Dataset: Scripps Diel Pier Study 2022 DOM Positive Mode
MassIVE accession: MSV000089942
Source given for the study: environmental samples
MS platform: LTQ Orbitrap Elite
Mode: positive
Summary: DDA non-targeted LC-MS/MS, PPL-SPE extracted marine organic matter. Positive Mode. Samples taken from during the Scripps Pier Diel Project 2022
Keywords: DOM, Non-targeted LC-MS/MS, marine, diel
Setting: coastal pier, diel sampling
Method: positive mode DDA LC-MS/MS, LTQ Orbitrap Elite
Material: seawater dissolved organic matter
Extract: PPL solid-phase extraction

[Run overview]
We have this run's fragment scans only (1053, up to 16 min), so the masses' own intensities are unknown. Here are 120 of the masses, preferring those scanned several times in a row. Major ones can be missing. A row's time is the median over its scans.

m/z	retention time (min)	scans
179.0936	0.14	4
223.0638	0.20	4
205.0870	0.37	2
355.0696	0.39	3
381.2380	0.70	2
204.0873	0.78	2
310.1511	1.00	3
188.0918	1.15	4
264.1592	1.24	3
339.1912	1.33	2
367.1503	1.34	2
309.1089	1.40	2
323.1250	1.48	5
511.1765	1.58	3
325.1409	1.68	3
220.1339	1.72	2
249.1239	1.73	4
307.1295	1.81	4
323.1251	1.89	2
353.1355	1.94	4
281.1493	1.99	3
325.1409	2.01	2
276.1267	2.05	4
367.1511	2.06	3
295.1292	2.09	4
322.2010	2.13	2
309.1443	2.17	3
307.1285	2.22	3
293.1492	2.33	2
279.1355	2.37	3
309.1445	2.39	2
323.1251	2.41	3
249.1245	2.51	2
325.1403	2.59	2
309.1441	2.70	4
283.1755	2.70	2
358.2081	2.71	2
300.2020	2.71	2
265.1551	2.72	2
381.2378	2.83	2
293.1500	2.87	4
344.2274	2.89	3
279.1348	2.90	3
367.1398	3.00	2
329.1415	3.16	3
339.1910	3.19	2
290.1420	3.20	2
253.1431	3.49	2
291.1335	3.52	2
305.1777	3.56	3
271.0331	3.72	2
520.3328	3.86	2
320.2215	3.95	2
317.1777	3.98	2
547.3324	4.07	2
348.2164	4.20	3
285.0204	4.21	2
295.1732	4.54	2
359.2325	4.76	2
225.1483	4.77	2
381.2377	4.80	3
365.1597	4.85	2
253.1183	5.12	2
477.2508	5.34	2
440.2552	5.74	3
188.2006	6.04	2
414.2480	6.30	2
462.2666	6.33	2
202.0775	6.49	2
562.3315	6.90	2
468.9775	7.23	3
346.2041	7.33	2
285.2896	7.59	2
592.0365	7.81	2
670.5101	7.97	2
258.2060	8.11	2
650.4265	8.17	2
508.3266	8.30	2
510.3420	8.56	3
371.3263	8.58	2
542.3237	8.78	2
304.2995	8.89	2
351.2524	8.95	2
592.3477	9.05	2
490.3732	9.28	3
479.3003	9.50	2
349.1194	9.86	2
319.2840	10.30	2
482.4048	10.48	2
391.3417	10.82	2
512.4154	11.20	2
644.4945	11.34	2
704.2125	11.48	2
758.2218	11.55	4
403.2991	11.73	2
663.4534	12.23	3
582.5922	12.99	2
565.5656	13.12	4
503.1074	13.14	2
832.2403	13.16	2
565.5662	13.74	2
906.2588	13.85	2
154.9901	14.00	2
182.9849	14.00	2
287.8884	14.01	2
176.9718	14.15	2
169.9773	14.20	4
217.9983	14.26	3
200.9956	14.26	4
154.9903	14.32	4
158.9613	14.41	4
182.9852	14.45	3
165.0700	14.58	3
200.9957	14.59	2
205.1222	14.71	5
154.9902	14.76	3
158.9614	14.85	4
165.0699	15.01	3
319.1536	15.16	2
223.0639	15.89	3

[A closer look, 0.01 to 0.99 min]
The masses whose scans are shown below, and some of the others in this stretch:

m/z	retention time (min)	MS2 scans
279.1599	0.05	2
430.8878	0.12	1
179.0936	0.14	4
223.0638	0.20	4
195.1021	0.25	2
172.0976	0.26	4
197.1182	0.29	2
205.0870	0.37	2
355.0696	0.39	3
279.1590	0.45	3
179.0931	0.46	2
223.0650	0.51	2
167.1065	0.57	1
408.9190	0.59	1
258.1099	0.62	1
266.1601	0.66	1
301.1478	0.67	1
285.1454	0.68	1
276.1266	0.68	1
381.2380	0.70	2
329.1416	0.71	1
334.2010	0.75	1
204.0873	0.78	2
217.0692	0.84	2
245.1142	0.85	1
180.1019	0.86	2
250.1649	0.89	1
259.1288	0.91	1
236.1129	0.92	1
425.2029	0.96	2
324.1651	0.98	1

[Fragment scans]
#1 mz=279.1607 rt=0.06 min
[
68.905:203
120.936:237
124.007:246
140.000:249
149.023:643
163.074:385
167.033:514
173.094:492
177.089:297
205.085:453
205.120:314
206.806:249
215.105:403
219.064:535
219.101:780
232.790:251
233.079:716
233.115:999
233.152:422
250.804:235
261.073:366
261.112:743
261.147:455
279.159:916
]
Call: Best ion formula, uncertain: C16H23O4+.
Assigned peaks: 279.159 C16H23O4+ (precursor) | 261.147 C16H21O3+ | 233.152 C15H21O2+ | 233.115 C14H17O3+ | 219.101 C13H15O3+ | 205.085 C12H13O3+ | 177.089 C11H13O2+ | 173.094 C12H13O+ | 167.033 C8H7O4+ | 163.074 C10H11O2+ | 149.023 C8H5O3+

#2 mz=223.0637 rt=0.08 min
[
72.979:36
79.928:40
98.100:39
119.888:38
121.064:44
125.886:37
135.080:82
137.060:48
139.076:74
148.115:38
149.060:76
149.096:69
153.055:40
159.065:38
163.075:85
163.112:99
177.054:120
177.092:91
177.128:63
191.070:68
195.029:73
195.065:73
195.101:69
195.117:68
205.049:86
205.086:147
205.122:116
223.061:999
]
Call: Reads as calcium adduct ion (CaC10H15O3+).

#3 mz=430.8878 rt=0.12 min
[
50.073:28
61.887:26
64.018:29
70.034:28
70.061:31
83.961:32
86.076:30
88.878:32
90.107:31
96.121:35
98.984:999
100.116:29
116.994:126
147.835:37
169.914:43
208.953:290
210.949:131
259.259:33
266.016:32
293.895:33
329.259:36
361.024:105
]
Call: Reads as inorganic or metal-containing ion.

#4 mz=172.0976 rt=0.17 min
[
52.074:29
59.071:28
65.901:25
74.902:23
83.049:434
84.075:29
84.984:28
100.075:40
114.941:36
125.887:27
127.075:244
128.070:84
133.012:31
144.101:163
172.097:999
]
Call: Losses from the precursor: CO to 144.101, CH3NO to 127.075. By mass alone: 144.101 C7H14NO2+, 128.070 C6H10NO2+, 127.075 C7H11O2+, 100.075 C5H10NO+, 83.049 C5H7O+.

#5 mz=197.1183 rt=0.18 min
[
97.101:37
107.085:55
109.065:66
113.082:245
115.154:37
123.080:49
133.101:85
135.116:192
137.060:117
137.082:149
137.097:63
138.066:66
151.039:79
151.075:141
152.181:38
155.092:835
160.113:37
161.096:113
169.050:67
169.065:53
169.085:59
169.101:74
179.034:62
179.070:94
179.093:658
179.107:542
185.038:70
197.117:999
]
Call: Losses from the precursor: H2O to 179.107, 2 H2O to 161.096, C2H6O to 151.075. By mass alone: 169.085 C9H13O3+, 151.075 C9H11O2+, 135.116 C10H15+, 133.101 C10H13+, 123.080 C8H11O+, 109.065 C7H9O+, 107.085 C8H11+.

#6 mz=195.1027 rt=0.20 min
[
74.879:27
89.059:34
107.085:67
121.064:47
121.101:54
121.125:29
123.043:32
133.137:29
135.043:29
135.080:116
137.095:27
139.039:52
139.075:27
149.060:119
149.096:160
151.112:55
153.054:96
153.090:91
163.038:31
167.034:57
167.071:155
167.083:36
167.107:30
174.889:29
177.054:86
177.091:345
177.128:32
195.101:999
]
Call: Losses from the precursor: H2O to 177.091, C2H4 to 167.071, CH2O2 to 149.096, C2H6O to 149.060. By mass alone: 153.090 C9H13O2+, 153.054 C8H9O3+, 149.096 C10H13O+, 139.039 C7H7O3+, 137.095 C9H13O+, 135.080 C9H11O+, 121.101 C9H13+, 121.064 C8H9O+, 107.085 C8H11+, 89.059 C4H9O2+.

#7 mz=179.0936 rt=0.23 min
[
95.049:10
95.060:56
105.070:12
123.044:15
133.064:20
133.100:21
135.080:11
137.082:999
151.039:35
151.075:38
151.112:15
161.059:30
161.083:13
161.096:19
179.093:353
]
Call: Losses from the precursor: C2H2O to 137.082. By mass alone: 137.082 C6H9N4+, 95.060 C5H7N2+.

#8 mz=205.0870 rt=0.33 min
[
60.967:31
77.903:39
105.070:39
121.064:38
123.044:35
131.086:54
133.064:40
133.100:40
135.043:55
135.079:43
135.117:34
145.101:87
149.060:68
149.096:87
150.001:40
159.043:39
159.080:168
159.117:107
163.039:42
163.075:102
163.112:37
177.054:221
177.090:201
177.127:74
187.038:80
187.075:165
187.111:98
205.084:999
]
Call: Losses from the precursor: H2O to 187.075, CO to 177.090, CH2O2 to 159.080, C2H2O3 to 131.086. By mass alone: 145.101 C11H13+, 133.100 C10H13+, 123.044 C7H7O2+, 121.064 C8H9O+, 105.070 C8H9+.

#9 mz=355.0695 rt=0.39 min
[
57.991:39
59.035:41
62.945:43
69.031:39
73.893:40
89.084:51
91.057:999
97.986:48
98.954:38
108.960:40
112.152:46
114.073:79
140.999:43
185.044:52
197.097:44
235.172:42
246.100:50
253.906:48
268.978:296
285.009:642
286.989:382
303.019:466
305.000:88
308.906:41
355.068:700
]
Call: Reads as inorganic or metal-containing ion. A better scan would help confirm this.

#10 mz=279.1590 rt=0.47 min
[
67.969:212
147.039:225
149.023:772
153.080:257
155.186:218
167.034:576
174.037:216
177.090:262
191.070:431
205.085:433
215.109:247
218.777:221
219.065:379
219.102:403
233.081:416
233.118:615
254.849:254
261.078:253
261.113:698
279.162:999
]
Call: Ion C16H23O4+, likely [M+H]+ of C16H22O4; structure open.

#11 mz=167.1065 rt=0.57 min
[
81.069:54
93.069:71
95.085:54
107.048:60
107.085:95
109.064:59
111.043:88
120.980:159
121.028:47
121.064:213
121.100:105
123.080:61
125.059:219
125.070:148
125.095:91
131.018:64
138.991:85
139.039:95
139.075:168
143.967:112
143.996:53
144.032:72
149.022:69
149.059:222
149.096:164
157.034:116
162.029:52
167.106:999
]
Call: Ion C10H15O2+, likely [M+H]+ of C10H14O2; structure open.

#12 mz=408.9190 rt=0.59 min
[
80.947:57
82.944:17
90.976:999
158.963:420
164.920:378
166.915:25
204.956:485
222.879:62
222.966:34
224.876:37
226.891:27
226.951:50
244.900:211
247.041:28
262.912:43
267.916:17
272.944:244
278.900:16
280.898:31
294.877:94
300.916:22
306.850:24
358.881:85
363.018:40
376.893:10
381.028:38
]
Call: Reads as inorganic or metal-containing ion.

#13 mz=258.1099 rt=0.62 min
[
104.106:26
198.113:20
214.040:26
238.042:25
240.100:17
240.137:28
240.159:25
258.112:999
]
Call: Best ion formula, uncertain: C8H21NO6P+.

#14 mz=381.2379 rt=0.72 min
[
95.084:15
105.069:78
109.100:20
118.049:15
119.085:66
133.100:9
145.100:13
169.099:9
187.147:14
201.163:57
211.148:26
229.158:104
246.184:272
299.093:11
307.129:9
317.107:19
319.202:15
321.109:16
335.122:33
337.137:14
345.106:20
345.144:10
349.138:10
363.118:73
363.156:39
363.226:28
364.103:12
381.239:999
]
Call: Losses from the precursor: H2O to 363.226. Ranked ion formulas (unconfirmed): C20H33N2O5+ 0.89. If right, neutral C20H32N2O5, [M+H]+. Under C20H33N2O5+: fragments: 363.226 C20H31N2O4+, 246.184 C16H24NO+, 229.158 C16H21O+, 201.163 C15H21+, 187.147 C14H19+, 145.100 C11H13+, 119.085 C9H11+, 118.049 C4H8NO3+, 109.100 C8H13+, 105.069 C8H9+, 95.084 C7H11+.

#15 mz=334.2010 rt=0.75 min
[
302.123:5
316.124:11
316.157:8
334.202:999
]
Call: Best ion formula, uncertain: C19H28NO4+.

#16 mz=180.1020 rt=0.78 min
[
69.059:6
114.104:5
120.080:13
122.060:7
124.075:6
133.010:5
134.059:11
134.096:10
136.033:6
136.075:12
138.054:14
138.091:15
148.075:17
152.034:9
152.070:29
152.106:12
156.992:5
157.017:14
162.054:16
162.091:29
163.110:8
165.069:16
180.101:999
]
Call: Ion C10H14NO2+, likely [M+H]+ of C10H13NO2; structure open.
Assigned peaks: 180.101 C10H14NO2+ (precursor) | 162.091 C10H12NO+ | 152.106 C9H14NO+ | 152.070 C8H10NO2+ | 148.075 C9H10NO+ | 138.091 C8H12NO+ | 138.054 C7H8NO2+ | 136.075 C8H10NO+ | 134.096 C9H12N+ | 134.059 C8H8NO+ | 124.075 C7H10NO+ | 122.060 C7H8NO+ | 120.080 C8H10N+

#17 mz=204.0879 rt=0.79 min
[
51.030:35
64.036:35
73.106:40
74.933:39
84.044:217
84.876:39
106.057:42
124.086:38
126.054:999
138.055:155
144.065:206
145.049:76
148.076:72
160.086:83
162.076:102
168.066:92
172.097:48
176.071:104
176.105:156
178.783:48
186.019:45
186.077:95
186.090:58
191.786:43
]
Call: Losses from the precursor: C2H2O to 162.076, C2H4O2 to 144.065. By mass alone: 162.076 C7H8N5+, 160.086 C9H10N3+, 126.054 C6H8NO2+, 84.044 C4H6NO+. Commonly read as 84.044 (glutamate or glutamine fragment), though other structures fit.

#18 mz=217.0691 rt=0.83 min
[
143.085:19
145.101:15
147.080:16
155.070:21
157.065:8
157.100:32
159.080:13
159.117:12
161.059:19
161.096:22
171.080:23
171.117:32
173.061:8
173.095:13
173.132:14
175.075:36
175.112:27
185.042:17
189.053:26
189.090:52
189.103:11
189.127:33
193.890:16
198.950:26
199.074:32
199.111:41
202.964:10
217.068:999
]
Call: Losses from the precursor: CH4O to 185.042. By mass alone: 155.070 C8H11O3+, 145.101 C11H13+, 143.085 C11H11+.

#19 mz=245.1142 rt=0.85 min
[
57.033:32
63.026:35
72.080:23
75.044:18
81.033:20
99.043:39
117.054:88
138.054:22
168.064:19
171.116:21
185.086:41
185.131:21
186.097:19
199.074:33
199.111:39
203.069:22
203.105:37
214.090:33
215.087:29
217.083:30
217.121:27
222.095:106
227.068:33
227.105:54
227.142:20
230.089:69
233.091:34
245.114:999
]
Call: By mass alone: 138.054 C7H8NO2+, 117.054 C5H9O3+, 99.043 C5H7O2+, 81.033 C5H5O+, 75.044 C3H7O2+, 72.080 C4H10N+, 57.033 C3H5O+.

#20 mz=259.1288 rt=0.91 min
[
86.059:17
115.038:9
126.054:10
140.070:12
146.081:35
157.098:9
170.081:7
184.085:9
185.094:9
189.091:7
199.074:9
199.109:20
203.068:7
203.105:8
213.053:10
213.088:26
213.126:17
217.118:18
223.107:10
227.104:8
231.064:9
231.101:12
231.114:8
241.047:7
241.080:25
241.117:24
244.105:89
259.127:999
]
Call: Best ion formula, uncertain: C11H19N2O5+.
Assigned peaks: 259.127 C11H19N2O5+ (precursor) | 244.105 C10H16N2O5+• | 241.117 C11H17N2O4+ | 223.107 C11H15N2O3+ | 217.118 C9H17N2O4+ | 170.081 C8H12NO3+ | 146.081 C6H12NO3+ | 140.070 C7H10NO2+ | 126.054 C6H8NO2+ | 115.038 C5H7O3+ | 86.059 C4H8NO+

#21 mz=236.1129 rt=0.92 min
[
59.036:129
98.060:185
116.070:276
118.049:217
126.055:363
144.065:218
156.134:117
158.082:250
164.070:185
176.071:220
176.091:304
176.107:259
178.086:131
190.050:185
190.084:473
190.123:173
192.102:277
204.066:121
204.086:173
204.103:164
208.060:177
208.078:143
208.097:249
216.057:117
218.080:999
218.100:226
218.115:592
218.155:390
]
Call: The ion is C9H18NO6+. Another ion of the same compound would help confirm this.

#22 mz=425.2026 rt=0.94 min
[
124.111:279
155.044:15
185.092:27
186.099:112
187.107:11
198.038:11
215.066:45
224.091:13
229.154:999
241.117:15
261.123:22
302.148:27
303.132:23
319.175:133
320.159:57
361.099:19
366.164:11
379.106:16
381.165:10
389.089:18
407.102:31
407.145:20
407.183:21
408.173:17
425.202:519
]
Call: Ranked ion formulas (unconfirmed): C19H29N4O7+ 0.70. If right, neutral C19H28N4O7, [M+H]+. Under C19H29N4O7+: fragment formulas: 320.159 C16H22N3O4+, 319.175 C16H23N4O3+, 229.154 C11H21N2O3+, 215.066 C8H11N2O5+, 124.111 C8H14N+.

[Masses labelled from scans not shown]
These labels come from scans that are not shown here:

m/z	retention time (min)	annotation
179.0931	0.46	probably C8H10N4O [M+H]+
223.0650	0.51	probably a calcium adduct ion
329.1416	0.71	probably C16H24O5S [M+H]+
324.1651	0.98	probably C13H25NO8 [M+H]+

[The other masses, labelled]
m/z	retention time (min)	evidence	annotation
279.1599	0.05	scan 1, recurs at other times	tentatively C16H23O4+ (perhaps background, or a peak's tail)
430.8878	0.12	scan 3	probably an inorganic or metal-containing ion
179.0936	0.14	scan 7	no label
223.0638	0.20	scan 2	probably a calcium adduct ion
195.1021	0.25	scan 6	no label
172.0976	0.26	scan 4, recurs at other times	no label (perhaps background, or a peak's tail)
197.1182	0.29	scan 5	no label
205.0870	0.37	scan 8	no label
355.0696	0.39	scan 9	probably an inorganic or metal-containing ion
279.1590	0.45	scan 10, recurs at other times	probably C16H22O4 [M+H]+ (perhaps background, or a peak's tail)
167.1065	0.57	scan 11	probably C10H14O2 [M+H]+
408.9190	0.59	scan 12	probably an inorganic or metal-containing ion
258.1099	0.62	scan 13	tentatively C8H21NO6P+
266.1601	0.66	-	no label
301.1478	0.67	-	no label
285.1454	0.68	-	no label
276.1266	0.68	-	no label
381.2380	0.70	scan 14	no label
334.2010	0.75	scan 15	tentatively C19H28NO4+
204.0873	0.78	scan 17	no label
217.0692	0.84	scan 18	no label
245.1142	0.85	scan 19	no label
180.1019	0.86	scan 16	probably C10H13NO2 [M+H]+
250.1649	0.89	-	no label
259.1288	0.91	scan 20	tentatively C11H19N2O5+
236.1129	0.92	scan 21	probably C9H18NO6+
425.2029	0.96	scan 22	no label